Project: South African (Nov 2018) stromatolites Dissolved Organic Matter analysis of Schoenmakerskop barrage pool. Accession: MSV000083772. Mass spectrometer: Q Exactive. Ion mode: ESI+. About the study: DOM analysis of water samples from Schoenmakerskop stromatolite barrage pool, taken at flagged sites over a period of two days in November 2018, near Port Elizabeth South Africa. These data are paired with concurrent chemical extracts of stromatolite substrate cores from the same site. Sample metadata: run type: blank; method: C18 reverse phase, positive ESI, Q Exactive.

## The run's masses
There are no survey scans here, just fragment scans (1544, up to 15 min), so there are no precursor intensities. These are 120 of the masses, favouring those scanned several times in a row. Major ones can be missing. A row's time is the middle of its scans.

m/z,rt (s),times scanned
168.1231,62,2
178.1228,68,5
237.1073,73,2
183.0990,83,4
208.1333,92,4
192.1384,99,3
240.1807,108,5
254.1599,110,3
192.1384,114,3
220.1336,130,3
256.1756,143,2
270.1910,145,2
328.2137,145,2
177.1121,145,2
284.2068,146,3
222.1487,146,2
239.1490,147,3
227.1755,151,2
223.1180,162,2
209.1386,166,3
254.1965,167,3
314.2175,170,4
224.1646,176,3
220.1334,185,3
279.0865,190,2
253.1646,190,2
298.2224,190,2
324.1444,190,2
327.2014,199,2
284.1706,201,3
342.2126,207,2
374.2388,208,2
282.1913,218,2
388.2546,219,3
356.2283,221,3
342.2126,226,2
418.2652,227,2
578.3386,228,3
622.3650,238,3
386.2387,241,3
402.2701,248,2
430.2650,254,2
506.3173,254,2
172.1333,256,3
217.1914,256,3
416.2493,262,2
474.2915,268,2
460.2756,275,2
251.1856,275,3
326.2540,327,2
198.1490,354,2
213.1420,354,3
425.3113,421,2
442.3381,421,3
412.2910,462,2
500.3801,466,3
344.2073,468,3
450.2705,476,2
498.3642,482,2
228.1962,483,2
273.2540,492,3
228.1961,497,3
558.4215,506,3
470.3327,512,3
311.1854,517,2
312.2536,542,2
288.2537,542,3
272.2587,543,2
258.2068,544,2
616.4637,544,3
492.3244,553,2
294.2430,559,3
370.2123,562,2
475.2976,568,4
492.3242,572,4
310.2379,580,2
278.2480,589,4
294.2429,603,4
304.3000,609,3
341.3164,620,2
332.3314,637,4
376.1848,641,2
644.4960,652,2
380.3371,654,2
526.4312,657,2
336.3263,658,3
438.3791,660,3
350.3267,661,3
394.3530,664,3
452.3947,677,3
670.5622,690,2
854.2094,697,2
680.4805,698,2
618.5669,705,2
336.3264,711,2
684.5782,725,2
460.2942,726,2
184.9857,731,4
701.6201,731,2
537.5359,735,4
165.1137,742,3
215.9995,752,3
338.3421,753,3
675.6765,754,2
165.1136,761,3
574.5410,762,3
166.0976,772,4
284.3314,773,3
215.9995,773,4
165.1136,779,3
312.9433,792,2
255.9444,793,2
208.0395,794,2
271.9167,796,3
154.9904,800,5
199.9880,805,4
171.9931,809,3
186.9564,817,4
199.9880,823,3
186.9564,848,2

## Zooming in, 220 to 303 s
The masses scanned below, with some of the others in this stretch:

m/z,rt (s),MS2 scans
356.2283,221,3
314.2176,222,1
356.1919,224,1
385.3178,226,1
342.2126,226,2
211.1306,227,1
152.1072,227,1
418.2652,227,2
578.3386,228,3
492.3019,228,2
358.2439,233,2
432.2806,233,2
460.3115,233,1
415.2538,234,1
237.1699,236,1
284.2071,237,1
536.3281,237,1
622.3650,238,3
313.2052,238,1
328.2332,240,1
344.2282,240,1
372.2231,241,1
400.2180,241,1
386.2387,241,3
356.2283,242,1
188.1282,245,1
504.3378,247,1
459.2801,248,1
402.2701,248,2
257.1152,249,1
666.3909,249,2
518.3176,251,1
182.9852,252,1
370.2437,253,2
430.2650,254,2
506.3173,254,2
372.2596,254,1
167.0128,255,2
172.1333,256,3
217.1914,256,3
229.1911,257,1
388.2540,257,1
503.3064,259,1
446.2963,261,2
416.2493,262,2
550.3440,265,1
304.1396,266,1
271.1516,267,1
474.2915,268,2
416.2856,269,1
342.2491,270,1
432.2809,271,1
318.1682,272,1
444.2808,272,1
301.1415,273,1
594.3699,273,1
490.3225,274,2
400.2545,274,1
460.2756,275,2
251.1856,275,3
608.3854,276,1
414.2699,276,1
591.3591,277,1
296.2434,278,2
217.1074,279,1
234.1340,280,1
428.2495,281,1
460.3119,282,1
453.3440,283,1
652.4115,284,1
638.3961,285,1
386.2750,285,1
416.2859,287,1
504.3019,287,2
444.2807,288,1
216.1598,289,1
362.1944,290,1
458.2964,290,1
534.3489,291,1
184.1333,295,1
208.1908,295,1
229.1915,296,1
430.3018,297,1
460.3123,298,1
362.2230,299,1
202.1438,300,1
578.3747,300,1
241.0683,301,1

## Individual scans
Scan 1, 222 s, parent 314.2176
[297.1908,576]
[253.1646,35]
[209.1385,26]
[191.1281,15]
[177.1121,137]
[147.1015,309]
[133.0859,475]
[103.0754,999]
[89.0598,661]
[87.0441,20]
Likely hexaethylene glycol monomethyl ether, COCCOCCOCCOCCOCCOCCO (C13H28O7, [M+NH4]+). Confidence 0.80. Likely class: Organooxygen compounds.
Structure candidates for C13H28O7 [M+NH4]+, most likely first: 0.80 hexaethylene glycol monomethyl ether, COCCOCCOCCOCCOCCOCCO; 0.20 something else
Annotated peaks: m/z 89.0598 C4H9O2+; m/z 103.0754 C5H11O2+; m/z 133.0859 C6H13O3+; m/z 147.1015 C7H15O3+; m/z 297.1908 C13H29O7+

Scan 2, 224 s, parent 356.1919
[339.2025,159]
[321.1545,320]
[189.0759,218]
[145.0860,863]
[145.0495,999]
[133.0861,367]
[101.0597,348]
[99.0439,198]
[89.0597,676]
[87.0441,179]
Best ion formula, uncertain: C14H30NO9+. Confidence 0.51.
Annotated peaks: m/z 87.0441 C4H7O2+; m/z 89.0597 C4H9O2+; m/z 99.0439 C5H7O2+; m/z 101.0597 C5H9O2+; m/z 133.0861 C6H13O3+; m/z 145.0495 C6H9O4+; m/z 145.0860 C7H13O3+; m/z 189.0759 C8H13O5+; m/z 321.1545 C14H25O8+

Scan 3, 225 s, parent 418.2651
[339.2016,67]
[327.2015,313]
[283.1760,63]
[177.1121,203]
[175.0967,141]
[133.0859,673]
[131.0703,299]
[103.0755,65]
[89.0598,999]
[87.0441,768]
Ion C17H40NO10+, likely [M+NH4]+ of C17H36O10; structure open. Confidence 0.81.
Annotated peaks: m/z 87.0441 C4H7O2+; m/z 89.0598 C4H9O2+; m/z 103.0755 C5H11O2+; m/z 131.0703 C6H11O3+; m/z 133.0859 C6H13O3+; m/z 175.0967 C8H15O4+; m/z 177.1121 C8H17O4+; m/z 283.1760 C12H27O7+; m/z 327.2015 C14H31O8+; m/z 339.2016 C15H31O8+

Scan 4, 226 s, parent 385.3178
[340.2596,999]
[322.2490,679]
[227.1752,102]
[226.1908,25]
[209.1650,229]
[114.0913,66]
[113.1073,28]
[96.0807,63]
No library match. Formula candidates: C20H41N4O3+ 0.81. If right, neutral C20H40N4O3, [M+H]+. Assuming C20H41N4O3+: assigned product ions: 340.2596 C18H34N3O3+, 322.2490 C18H32N3O2+, 227.1752 C12H23N2O2+, 209.1650 C12H21N2O+, 114.0913 C6H12NO+, 96.0807 C6H10N+. Losses from the precursor: C2H7N to 340.2596.

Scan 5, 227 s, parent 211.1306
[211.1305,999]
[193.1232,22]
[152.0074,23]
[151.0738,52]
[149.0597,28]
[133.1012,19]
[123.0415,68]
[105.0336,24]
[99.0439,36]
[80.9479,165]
Ion formula C10H20NaO3+; adduct and structure open. This ion alone may not settle the call.

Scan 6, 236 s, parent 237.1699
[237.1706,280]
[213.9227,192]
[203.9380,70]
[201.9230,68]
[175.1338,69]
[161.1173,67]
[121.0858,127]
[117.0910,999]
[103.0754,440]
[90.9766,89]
Best ion formula, uncertain: C11H25O5+. This spectrum alone may not be enough to confirm it. Confidence 0.84.
Structure candidates for C11H24O5 [M+H]+, most likely first: 0.21 CC(O)COC(C)COC(C)COCCO; 0.04 CC(CO)OCC(C)OCC(C)OCCO (in silico); 0.75 something else
Annotated peaks: m/z 103.0754 C5H11O2+; m/z 117.0910 C6H13O2+; m/z 121.0858 C5H13O3+; m/z 161.1173 C8H17O3+; m/z 175.1338 C9H19O3+; m/z 237.1706 C11H25O5+ (precursor)

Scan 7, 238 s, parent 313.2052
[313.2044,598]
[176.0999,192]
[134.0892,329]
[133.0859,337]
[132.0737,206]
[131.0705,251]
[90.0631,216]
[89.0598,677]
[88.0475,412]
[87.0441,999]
Ion C13H30NO7+, likely [M+NH4]+ of C13H26O7; structure open. What was isolated is the M+1 isotope of that ion. Confidence 0.87.

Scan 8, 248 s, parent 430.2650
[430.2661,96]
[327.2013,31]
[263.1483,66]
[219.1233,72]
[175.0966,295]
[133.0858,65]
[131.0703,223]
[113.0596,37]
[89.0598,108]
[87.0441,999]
Best ion formula, uncertain: C18H40NO10+. Confidence 0.71.
Annotated peaks: m/z 87.0441 C4H7O2+; m/z 89.0598 C4H9O2+; m/z 131.0703 C6H11O3+; m/z 133.0858 C6H13O3+; m/z 175.0966 C8H15O4+; m/z 219.1233 C10H19O5+; m/z 430.2661 C18H40NO10+ (precursor)

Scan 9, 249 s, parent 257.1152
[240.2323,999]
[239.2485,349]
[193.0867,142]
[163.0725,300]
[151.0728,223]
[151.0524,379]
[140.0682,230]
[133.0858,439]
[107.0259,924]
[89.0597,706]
Best ion formula, uncertain: C10H22ClO5+. Confidence 0.78.
Annotated peaks: m/z 89.0597 C4H9O2+; m/z 107.0259 C4H8ClO+; m/z 133.0858 C6H13O3+; m/z 151.0524 C6H12ClO2+

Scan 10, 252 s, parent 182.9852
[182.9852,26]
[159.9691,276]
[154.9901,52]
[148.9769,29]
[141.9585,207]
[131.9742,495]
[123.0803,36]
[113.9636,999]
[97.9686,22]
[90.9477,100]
Likely inorganic or metal-containing ion. Confidence 0.80.

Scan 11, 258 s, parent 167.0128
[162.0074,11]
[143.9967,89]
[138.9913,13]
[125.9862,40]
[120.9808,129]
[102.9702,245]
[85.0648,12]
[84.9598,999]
Likely inorganic or metal-containing ion. Confidence 0.80.

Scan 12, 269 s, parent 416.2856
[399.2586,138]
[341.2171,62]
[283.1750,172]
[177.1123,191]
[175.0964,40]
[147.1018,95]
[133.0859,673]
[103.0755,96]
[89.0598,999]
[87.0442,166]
Ion C18H42NO9+, likely [M+NH4]+ of C18H38O9; structure open. Confidence 0.98.
Structure candidates for C18H38O9 [M+NH4]+, most likely first: 0.13 CC(O)COC(C)COCCOCCOCCOCCOCCOCCO (in silico); 0.05 COCCOCCOCCOCCOCCOCCOCCOCCCO; 0.05 COCCOCCOCCOCCOCCOCCOCCOCCOC; 0.03 CC(CO)OCC(C)OCCOCCOCCOCCOCCOCCO (in silico); 0.74 something else
Annotated peaks: m/z 87.0442 C4H7O2+; m/z 89.0598 C4H9O2+; m/z 103.0755 C5H11O2+; m/z 133.0859 C6H13O3+; m/z 147.1018 C7H15O3+; m/z 175.0964 C8H15O4+; m/z 177.1123 C8H17O4+; m/z 283.1750 C12H27O7+; m/z 341.2171 C15H33O8+; m/z 399.2586 C18H39O9+

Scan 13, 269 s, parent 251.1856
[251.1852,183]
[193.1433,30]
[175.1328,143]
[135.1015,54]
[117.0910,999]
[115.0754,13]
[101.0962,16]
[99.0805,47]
Ion C12H27O5+, likely [M+H]+ of C12H26O5; structure open. Confidence 1.00. Likely class: Organooxygen compounds.
Structure candidates for C12H26O5 [M+H]+, most likely first: 0.29 CC(O)COCC(C)OC(C)COCC(C)O; 0.18 Tetrapropylene glycol, CC(O)COC(C)COC(C)COC(C)CO; 0.17 CC(O)COC(C)COCC(C)OCC(C)O; 0.09 1-[2-[2-(2-hydroxypropoxy)propoxy]propoxy]propan-2-ol, CC(O)COCC(C)OCC(C)OCC(C)O; 0.09 3-[3-[3-(3-hydroxypropoxy)propoxy]propoxy]propan-1-ol, OCCCOCCCOCCCOCCCO; 0.18 something else
Annotated peaks: m/z 99.0805 C6H11O+; m/z 117.0910 C6H13O2+; m/z 135.1015 C6H15O3+; m/z 175.1328 C9H19O3+; m/z 251.1852 C12H27O5+ (precursor)

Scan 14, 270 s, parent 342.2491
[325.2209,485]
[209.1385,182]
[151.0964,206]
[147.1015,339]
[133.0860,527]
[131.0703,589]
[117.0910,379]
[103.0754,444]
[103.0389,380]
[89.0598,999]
Ion C15H36NO7+, likely [M+NH4]+ of C15H32O7; structure open. Confidence 0.96. Likely class: Organooxygen compounds.
Structure candidates for C15H32O7 [M+NH4]+, most likely first: 0.06 OCCCOCCCOCCCOCCOCCOCCO (in silico); 0.04 CC(O)COC(C)COC(C)COCCOCCOCCO (in silico); 0.04 CC(CO)OCC(C)OCC(C)OCCOCCOCCO (in silico); 0.86 something else
Annotated peaks: m/z 89.0598 C4H9O2+; m/z 103.0389 C4H7O3+; m/z 103.0754 C5H11O2+; m/z 117.0910 C6H13O2+; m/z 131.0703 C6H11O3+; m/z 133.0860 C6H13O3+; m/z 147.1015 C7H15O3+; m/z 151.0964 C6H15O4+; m/z 209.1385 C9H21O5+

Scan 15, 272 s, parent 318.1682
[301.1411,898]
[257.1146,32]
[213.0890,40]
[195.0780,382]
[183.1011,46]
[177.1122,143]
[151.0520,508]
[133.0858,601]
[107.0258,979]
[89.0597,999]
[M+NH4]+ of C12H25ClO6; best candidate, uncertain: OCCOCCOCCOCCOCCOCCCl. Confidence 0.54.
Structure candidates for C12H25ClO6 [M+NH4]+, most likely first: 0.54 OCCOCCOCCOCCOCCOCCCl; 0.46 something else
Annotated peaks: m/z 89.0597 C4H9O2+; m/z 107.0258 C4H8ClO+; m/z 133.0858 C6H13O3+; m/z 151.0520 C6H12ClO2+; m/z 301.1411 C12H26ClO6+

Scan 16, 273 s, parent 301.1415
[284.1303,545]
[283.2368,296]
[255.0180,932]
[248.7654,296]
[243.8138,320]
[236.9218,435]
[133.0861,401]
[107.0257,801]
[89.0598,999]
Appears at about the same time as scan 15, and the two masses fit one molecule, C12H25ClO6, as [M+NH4]+ there and [M+H]+ here. So this ion is probably C12H26ClO6+.

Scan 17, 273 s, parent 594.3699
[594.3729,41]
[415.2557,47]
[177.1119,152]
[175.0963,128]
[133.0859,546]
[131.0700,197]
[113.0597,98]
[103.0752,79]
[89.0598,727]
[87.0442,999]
Ion C25H56NO14+, likely [M+NH4]+ of C25H52O14; structure open. Confidence 0.80.
Annotated peaks: m/z 87.0442 C4H7O2+; m/z 89.0598 C4H9O2+; m/z 103.0752 C5H11O2+; m/z 113.0597 C6H9O2+; m/z 131.0700 C6H11O3+; m/z 133.0859 C6H13O3+; m/z 175.0963 C8H15O4+; m/z 177.1119 C8H17O4+; m/z 594.3729 C25H56NO14+ (precursor)

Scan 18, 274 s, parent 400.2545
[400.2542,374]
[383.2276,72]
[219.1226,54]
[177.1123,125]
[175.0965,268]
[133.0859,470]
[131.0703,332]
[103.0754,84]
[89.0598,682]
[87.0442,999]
Ion C17H38NO9+, likely [M+NH4]+ of C17H34O9; structure open. Confidence 0.99.
Annotated peaks: m/z 87.0442 C4H7O2+; m/z 89.0598 C4H9O2+; m/z 103.0754 C5H11O2+; m/z 131.0703 C6H11O3+; m/z 133.0859 C6H13O3+; m/z 175.0965 C8H15O4+; m/z 177.1123 C8H17O4+; m/z 219.1226 C10H19O5+; m/z 383.2276 C17H35O9+; m/z 400.2542 C17H38NO9+ (precursor)

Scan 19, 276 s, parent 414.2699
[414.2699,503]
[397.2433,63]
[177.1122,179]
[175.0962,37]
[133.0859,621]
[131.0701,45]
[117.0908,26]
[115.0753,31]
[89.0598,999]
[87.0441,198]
Ion formula C18H40NO9+; adduct and structure open. Confidence 0.99. Likely class: Organooxygen compounds.
Structure candidates, most likely first: 0.45 C=COCCOCCOCCOCCOCCOCCOCCOCCO as [M+NH4]+; 0.21 NCCOCCOCCOCCOCCOCCOCCOCCOCCO as [M+H]+; 0.04 CCCC(=O)OCCOCCOCCOCCOCCOCCOCCO as [M+NH4]+; 0.30 something else
Annotated peaks: m/z 87.0441 C4H7O2+; m/z 89.0598 C4H9O2+; m/z 131.0701 C6H11O3+; m/z 133.0859 C6H13O3+; m/z 177.1122 C8H17O4+; m/z 397.2433 C18H37O9+; m/z 414.2699 C18H40NO9+ (precursor)

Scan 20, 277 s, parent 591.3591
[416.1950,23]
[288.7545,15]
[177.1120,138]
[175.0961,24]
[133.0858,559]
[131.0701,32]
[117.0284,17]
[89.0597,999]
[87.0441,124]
[M+H]+ of HO-PEG13-OH (C26H54O14); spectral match. OCCOCCOCCOCCOCCOCCOCCOCCOCCOCCOCCOCCOCCO.
Annotated peaks: m/z 87.0441 C4H7O2+; m/z 89.0597 C4H9O2+; m/z 131.0701 C6H11O3+; m/z 133.0858 C6H13O3+; m/z 175.0961 C8H15O4+; m/z 177.1120 C8H17O4+

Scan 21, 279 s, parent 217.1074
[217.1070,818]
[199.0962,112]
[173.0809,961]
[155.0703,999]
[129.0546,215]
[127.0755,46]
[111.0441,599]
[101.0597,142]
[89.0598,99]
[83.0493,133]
Ion formula C10H17O5+; adduct and structure open. Confidence 0.99.
Annotated peaks: m/z 83.0493 C5H7O+; m/z 89.0598 C4H9O2+; m/z 101.0597 C5H9O2+; m/z 111.0441 C6H7O2+; m/z 127.0755 C7H11O2+; m/z 129.0546 C6H9O3+; m/z 155.0703 C8H11O3+; m/z 173.0809 C8H13O4+; m/z 199.0962 C10H15O4+; m/z 217.1070 C10H17O5+ (precursor)

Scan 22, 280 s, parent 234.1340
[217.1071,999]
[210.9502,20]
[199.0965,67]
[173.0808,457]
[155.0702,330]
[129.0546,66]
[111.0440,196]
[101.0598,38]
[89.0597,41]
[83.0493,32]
Ion formula C10H20NO5+; adduct and structure open. Confidence 1.00.
Annotated peaks: m/z 89.0597 C4H9O2+; m/z 111.0440 C6H7O2+; m/z 129.0546 C6H9O3+; m/z 155.0702 C8H11O3+; m/z 173.0808 C8H13O4+; m/z 199.0965 C10H15O4+; m/z 217.1071 C10H17O5+

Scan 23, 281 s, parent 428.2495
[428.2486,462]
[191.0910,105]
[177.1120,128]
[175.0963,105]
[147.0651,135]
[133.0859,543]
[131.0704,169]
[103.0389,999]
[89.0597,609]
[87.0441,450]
Ion C18H38NO10+, likely [M+NH4]+ of C18H34O10; structure open. Confidence 0.89.
Structure candidates for C18H34O10 [M+NH4]+, most likely first: 0.19 O=C1COCCOCCOCCOCCOCCOCCOCCOCCO1 (in silico); 0.81 something else
Annotated peaks: m/z 87.0441 C4H7O2+; m/z 89.0597 C4H9O2+; m/z 103.0389 C4H7O3+; m/z 131.0704 C6H11O3+; m/z 133.0859 C6H13O3+; m/z 147.0651 C6H11O4+; m/z 175.0963 C8H15O4+; m/z 177.1120 C8H17O4+; m/z 191.0910 C8H15O5+; m/z 428.2486 C18H38NO10+ (precursor)

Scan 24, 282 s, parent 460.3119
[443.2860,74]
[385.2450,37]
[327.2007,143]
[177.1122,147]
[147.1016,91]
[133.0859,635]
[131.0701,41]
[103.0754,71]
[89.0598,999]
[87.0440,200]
[M+NH4]+ of C20H42O10; best candidate, uncertain: PEG-10EO, CCOCCOCCOCCOCCOCCOCCOCCOCCOCCO. Confidence 0.51.
Structure candidates for C20H42O10 [M+NH4]+, most likely first: 0.51 PEG-10EO, CCOCCOCCOCCOCCOCCOCCOCCOCCOCCO; 0.49 something else
Annotated peaks: m/z 87.0440 C4H7O2+; m/z 89.0598 C4H9O2+; m/z 103.0754 C5H11O2+; m/z 131.0701 C6H11O3+; m/z 133.0859 C6H13O3+; m/z 147.1016 C7H15O3+; m/z 177.1122 C8H17O4+; m/z 327.2007 C14H31O8+; m/z 443.2860 C20H43O10+

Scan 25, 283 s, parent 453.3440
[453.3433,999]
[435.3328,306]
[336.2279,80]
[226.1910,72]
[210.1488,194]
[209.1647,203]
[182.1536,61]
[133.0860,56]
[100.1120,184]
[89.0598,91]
Ion formula C24H45N4O4+; adduct and structure open. Confidence 1.00.
Annotated peaks: m/z 100.1120 C6H14N+; m/z 182.1536 C11H20NO+; m/z 209.1647 C12H21N2O+; m/z 210.1488 C12H20NO2+; m/z 226.1910 C12H24N3O+; m/z 336.2279 C18H30N3O3+; m/z 435.3328 C24H43N4O3+; m/z 453.3433 C24H45N4O4+ (precursor)

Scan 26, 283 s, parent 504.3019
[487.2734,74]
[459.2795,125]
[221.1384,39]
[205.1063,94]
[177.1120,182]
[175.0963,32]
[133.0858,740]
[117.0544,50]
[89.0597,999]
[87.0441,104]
Ion C21H46NO12+, likely [M+NH4]+ of C21H42O12; structure open. Confidence 0.98. Likely class: Carboxylic acids and derivatives.
Structure candidates for C21H42O12 [M+NH4]+, most likely first: 0.15 O=C(O)CCOCCOCCOCCOCCOCCOCCOCCOCCOCCO; 0.07 COC(=O)COCCOCCOCCOCCOCCOCCOCCOCCOCCO; 0.78 something else
Annotated peaks: m/z 87.0441 C4H7O2+; m/z 89.0597 C4H9O2+; m/z 117.0544 C5H9O3+; m/z 133.0858 C6H13O3+; m/z 177.1120 C8H17O4+; m/z 205.1063 C9H17O5+; m/z 459.2795 C20H43O11+; m/z 487.2734 C21H43O12+

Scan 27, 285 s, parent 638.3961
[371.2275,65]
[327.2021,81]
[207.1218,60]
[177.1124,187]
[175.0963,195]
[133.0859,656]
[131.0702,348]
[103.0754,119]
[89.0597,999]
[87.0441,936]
Ion C27H60NO15+, likely [M+NH4]+ of C27H56O15; structure open. Confidence 0.71.
Annotated peaks: m/z 87.0441 C4H7O2+; m/z 89.0597 C4H9O2+; m/z 103.0754 C5H11O2+; m/z 131.0702 C6H11O3+; m/z 133.0859 C6H13O3+; m/z 175.0963 C8H15O4+; m/z 177.1124 C8H17O4+; m/z 207.1218 C9H19O5+; m/z 327.2021 C14H31O8+; m/z 371.2275 C16H35O9+

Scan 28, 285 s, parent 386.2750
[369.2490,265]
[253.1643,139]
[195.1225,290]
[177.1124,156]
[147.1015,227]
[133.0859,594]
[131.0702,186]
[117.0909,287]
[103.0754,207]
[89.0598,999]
Ion C17H40NO8+, likely [M+NH4]+ of C17H36O8; structure open. Confidence 0.98. Likely class: Organooxygen compounds.
Structure candidates for C17H36O8 [M+NH4]+, most likely first: 0.16 CC(CO)OCC(C)OCC(C)OCCOCCOCCOCCO (in silico); 0.84 something else
Annotated peaks: m/z 89.0598 C4H9O2+; m/z 103.0754 C5H11O2+; m/z 117.0909 C6H13O2+; m/z 131.0702 C6H11O3+; m/z 133.0859 C6H13O3+; m/z 147.1015 C7H15O3+; m/z 177.1124 C8H17O4+; m/z 195.1225 C8H19O5+; m/z 253.1643 C11H25O6+; m/z 369.2490 C17H37O8+

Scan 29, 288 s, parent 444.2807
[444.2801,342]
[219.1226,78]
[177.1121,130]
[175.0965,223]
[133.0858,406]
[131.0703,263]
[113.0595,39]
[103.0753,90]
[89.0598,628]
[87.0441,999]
Ion C19H42NO10+, likely [M+NH4]+ of C19H38O10; structure open. Confidence 0.92.
Structure candidates for C19H38O10 [M+NH4]+, most likely first: 0.14 COCCOCCOCCOCCOCCOCCOCCOCCC(=O)OC; 0.05 OCCOCCOCCOCCOCCOCCOCCOCCOCC1CO1; 0.81 something else
Annotated peaks: m/z 87.0441 C4H7O2+; m/z 89.0598 C4H9O2+; m/z 103.0753 C5H11O2+; m/z 131.0703 C6H11O3+; m/z 133.0858 C6H13O3+; m/z 175.0965 C8H15O4+; m/z 177.1121 C8H17O4+; m/z 219.1226 C10H19O5+; m/z 444.2801 C19H42NO10+ (precursor)

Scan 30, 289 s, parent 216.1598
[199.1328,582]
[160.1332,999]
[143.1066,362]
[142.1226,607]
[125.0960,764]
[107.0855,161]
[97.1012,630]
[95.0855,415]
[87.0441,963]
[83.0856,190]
Ion formula C11H22NO3+; adduct and structure open. Confidence 1.00.
Annotated peaks: m/z 83.0856 C6H11+; m/z 87.0441 C4H7O2+; m/z 95.0855 C7H11+; m/z 97.1012 C7H13+; m/z 107.0855 C8H11+; m/z 125.0960 C8H13O+; m/z 142.1226 C8H16NO+; m/z 143.1066 C8H15O2+; m/z 160.1332 C8H18NO2+; m/z 199.1328 C11H19O3+

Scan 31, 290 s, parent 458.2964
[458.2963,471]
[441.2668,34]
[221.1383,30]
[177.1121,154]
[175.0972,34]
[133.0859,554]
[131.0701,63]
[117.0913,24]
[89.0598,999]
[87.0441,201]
Ion C20H44NO10+, likely [M+NH4]+ of C20H40O10; structure open. Confidence 0.92. Likely class: Organooxygen compounds.
Structure candidates, most likely first: 0.15 1,4,7,10,13,16,19,22,25,28-decaoxacyclotriacontane, C1COCCOCCOCCOCCOCCOCCOCCOCCOCCO1 as [M+NH4]+; 0.11 NCCOCCOCCOCCOCCOCCOCCOCCOCCOCCO as [M+H]+; 0.08 C=COCCOCCOCCOCCOCCOCCOCCOCCOCCO as [M+NH4]+ (in silico); 0.66 something else
Annotated peaks: m/z 87.0441 C4H7O2+; m/z 89.0598 C4H9O2+; m/z 131.0701 C6H11O3+; m/z 133.0859 C6H13O3+; m/z 177.1121 C8H17O4+; m/z 458.2963 C20H44NO10+ (precursor)

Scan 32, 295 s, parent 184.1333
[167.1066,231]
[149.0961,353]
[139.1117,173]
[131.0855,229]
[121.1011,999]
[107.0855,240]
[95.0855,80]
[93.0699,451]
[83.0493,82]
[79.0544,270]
Ion formula C10H18NO2+; adduct and structure open. Confidence 1.00.
Annotated peaks: m/z 79.0544 C6H7+; m/z 83.0493 C5H7O+; m/z 93.0699 C7H9+; m/z 95.0855 C7H11+; m/z 107.0855 C8H11+; m/z 121.1011 C9H13+; m/z 131.0855 C10H11+; m/z 139.1117 C9H15O+; m/z 149.0961 C10H13O+; m/z 167.1066 C10H15O2+

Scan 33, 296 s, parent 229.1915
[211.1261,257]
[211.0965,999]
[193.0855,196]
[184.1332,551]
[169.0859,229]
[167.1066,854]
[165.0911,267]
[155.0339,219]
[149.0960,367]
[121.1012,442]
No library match. No confident formula. Losses from the precursor: C2H7N to 184.1332. Fragments with one fitting formula: 121.1012 C9H13+.

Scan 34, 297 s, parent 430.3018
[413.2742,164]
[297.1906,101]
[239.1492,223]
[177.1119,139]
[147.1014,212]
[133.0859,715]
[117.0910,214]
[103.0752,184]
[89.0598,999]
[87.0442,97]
Ion C19H44NO9+, likely [M+NH4]+ of C19H40O9; structure open. Confidence 0.97.
Annotated peaks: m/z 87.0442 C4H7O2+; m/z 89.0598 C4H9O2+; m/z 103.0752 C5H11O2+; m/z 117.0910 C6H13O2+; m/z 133.0859 C6H13O3+; m/z 147.1014 C7H15O3+; m/z 177.1119 C8H17O4+; m/z 239.1492 C10H23O6+; m/z 297.1906 C13H29O7+; m/z 413.2742 C19H41O9+

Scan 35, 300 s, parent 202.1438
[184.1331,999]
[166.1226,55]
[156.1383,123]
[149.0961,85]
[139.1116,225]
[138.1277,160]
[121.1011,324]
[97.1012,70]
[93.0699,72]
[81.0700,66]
[M+H]+ of C10H19NO3; best candidate, uncertain: 10-amino-10-oxodecanoic acid, NC(=O)CCCCCCCCC(=O)O. Confidence 0.62. Likely class: Fatty Acyls.
Structure candidates for C10H19NO3 [M+H]+, most likely first: 0.62 10-amino-10-oxodecanoic acid, NC(=O)CCCCCCCCC(=O)O; 0.08 8-amino-3,6-dimethyl-8-oxooctanoic acid, CC(CCC(C)CC(=O)O)CC(N)=O; 0.30 something else
Annotated peaks: m/z 81.0700 C6H9+; m/z 93.0699 C7H9+; m/z 97.1012 C7H13+; m/z 121.1011 C9H13+; m/z 138.1277 C9H16N+; m/z 139.1116 C9H15O+; m/z 149.0961 C10H13O+; m/z 156.1383 C9H18NO+; m/z 166.1226 C10H16NO+; m/z 184.1331 C10H18NO2+

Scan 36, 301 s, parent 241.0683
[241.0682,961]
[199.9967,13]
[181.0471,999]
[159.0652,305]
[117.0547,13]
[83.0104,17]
[M+Na]+ of C9H14O6: triacetin, CC(=O)OCC(COC(C)=O)OC(C)=O. Confidence 0.91.
Structure candidates for C9H14O6 [M+Na]+, most likely first: 0.91 triacetin, CC(=O)OCC(COC(C)=O)OC(C)=O; 0.09 something else
Annotated peaks: m/z 159.0652 C7H11O4+; m/z 181.0471 C7H10NaO4+; m/z 241.0682 C9H14NaO6+ (precursor)

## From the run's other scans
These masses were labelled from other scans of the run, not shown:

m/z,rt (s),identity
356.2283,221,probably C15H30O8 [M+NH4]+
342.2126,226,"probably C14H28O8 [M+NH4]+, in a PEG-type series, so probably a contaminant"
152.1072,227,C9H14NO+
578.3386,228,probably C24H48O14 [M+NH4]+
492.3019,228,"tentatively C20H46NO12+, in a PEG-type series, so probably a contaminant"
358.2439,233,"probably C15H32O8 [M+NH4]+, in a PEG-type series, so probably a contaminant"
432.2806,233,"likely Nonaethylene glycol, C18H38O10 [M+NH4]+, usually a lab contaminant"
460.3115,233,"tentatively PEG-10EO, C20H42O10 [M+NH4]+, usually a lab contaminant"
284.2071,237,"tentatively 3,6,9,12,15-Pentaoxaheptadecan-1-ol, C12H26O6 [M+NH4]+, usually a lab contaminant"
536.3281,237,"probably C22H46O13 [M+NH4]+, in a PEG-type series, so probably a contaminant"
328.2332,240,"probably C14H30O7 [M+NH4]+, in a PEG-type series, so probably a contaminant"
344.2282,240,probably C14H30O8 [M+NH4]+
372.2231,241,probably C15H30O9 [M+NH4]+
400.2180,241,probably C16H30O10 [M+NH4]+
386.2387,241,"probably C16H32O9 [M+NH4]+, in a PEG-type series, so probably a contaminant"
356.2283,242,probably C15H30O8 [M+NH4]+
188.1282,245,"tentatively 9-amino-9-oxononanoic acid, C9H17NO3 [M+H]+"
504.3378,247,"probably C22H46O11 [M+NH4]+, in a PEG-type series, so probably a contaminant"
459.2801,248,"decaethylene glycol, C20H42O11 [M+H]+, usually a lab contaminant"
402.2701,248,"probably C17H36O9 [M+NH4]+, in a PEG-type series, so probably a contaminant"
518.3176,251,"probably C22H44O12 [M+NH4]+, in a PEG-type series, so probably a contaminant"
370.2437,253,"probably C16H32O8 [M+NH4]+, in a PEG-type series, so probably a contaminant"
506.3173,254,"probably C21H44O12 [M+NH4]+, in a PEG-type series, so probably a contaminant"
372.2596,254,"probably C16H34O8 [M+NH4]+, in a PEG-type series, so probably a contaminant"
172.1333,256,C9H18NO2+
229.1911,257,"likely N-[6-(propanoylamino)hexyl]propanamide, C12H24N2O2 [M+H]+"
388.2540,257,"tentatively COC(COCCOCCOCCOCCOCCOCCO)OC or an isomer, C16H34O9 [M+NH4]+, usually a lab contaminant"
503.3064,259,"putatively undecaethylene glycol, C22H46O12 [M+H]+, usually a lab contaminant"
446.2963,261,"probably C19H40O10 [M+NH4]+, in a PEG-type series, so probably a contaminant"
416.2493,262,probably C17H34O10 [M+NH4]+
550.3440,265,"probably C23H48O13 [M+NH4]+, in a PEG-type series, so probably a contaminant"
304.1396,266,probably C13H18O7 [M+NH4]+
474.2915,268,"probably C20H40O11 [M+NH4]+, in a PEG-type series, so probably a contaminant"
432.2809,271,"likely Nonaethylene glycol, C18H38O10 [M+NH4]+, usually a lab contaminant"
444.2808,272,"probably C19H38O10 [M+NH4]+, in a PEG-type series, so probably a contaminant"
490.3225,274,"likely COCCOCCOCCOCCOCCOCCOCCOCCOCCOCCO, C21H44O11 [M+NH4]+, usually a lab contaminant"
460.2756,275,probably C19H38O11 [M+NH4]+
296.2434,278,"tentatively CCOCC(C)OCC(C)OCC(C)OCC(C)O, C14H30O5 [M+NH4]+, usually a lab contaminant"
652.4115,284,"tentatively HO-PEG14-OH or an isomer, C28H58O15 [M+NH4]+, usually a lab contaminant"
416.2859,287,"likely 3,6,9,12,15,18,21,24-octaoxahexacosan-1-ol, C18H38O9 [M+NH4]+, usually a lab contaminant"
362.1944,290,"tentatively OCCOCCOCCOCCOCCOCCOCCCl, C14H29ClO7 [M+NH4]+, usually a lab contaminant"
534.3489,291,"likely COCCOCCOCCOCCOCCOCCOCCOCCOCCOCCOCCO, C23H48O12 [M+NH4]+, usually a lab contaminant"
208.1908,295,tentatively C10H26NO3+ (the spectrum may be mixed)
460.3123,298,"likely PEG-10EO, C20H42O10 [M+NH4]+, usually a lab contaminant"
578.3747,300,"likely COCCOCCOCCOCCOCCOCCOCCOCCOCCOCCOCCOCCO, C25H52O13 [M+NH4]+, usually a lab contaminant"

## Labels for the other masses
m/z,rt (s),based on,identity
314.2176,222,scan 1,"likely hexaethylene glycol monomethyl ether, C13H28O7 [M+NH4]+, usually a lab contaminant"
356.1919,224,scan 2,tentatively C14H30NO9+
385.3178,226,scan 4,no label
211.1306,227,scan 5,probably C10H20NaO3+
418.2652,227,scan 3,"probably C17H36O10 [M+NH4]+, in a PEG-type series, so probably a contaminant"
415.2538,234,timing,"probably [M+H]+ of the molecule that gives 432.2806 (likely Nonaethylene glycol), usually a lab contaminant"
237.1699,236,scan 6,tentatively C11H25O5+
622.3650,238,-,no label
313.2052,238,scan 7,perhaps an isotope peak of C13H30NO7+
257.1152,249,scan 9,tentatively C10H22ClO5+
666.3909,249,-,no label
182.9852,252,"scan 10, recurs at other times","probably an inorganic or metal-containing ion (perhaps background, or a peak's tail)"
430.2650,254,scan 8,"tentatively C18H40NO10+, in a PEG-type series, so probably a contaminant"
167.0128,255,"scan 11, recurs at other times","probably an inorganic or metal-containing ion (perhaps background, or a peak's tail)"
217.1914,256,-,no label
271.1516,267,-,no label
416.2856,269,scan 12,"probably C18H38O9 [M+NH4]+, in a PEG-type series, so probably a contaminant"
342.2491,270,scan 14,"probably C15H32O7 [M+NH4]+, in a PEG-type series, so probably a contaminant"
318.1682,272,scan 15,"tentatively OCCOCCOCCOCCOCCOCCCl, C12H25ClO6 [M+NH4]+, usually a lab contaminant"
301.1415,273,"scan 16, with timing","probably [M+H]+ of the molecule that gives 318.1682 (tentatively OCCOCCOCCOCCOCCOCCCl), usually a lab contaminant"
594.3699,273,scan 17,"probably C25H52O14 [M+NH4]+, in a PEG-type series, so probably a contaminant"
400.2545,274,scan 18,"probably C17H34O9 [M+NH4]+, in a PEG-type series, so probably a contaminant"
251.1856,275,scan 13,probably C12H26O5 [M+H]+
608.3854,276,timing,"probably [M+NH4]+ of the molecule that gives 591.3591 (putatively HO-PEG13-OH), usually a lab contaminant"
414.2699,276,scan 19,"C18H40NO9+, in a PEG-type series, so probably a contaminant"
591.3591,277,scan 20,"putatively HO-PEG13-OH, C26H54O14 [M+H]+, usually a lab contaminant"
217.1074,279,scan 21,C10H17O5+
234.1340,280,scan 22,C10H20NO5+
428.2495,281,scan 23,probably C18H34O10 [M+NH4]+
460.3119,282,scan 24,"tentatively PEG-10EO, C20H42O10 [M+NH4]+, usually a lab contaminant"
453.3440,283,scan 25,C24H45N4O4+
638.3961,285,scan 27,"probably C27H56O15 [M+NH4]+, in a PEG-type series, so probably a contaminant"
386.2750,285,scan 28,"probably C17H36O8 [M+NH4]+, in a PEG-type series, so probably a contaminant"
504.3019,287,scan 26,probably C21H42O12 [M+NH4]+
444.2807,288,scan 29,"probably C19H38O10 [M+NH4]+, in a PEG-type series, so probably a contaminant"
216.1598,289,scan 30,C11H22NO3+
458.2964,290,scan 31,"probably C20H40O10 [M+NH4]+, in a PEG-type series, so probably a contaminant"
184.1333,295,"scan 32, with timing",probably [M+H-H2O]+ of the molecule that gives 202.1438 (tentatively 10-amino-10-oxodecanoic acid)
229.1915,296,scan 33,no label
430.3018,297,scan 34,"probably C19H40O9 [M+NH4]+, in a PEG-type series, so probably a contaminant"
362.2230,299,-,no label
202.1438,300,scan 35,"tentatively 10-amino-10-oxodecanoic acid, C10H19NO3 [M+H]+"
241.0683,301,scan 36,"triacetin, C9H14O6 [M+Na]+"

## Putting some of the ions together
- At 233 s, 2 masses probably come from one molecule, likely Nonaethylene glycol (C18H38O10), usually a lab contaminant: 432.2806 [M+NH4]+ and 415.2538 [M+H]+.
- At 272 s, 2 masses probably come from one molecule, tentatively OCCOCCOCCOCCOCCOCCCl (C12H25ClO6), usually a lab contaminant: 318.1682 [M+NH4]+ and 301.1415 [M+H]+.
- At 277 s, 2 masses probably come from one molecule, putatively HO-PEG13-OH (C26H54O14), usually a lab contaminant: 591.3591 [M+H]+ and 608.3854 [M+NH4]+.
- At 300 s, 2 masses probably come from one molecule, tentatively 10-amino-10-oxodecanoic acid (C10H19NO3): 202.1438 [M+H]+ and 184.1333 [M+H-H2O]+.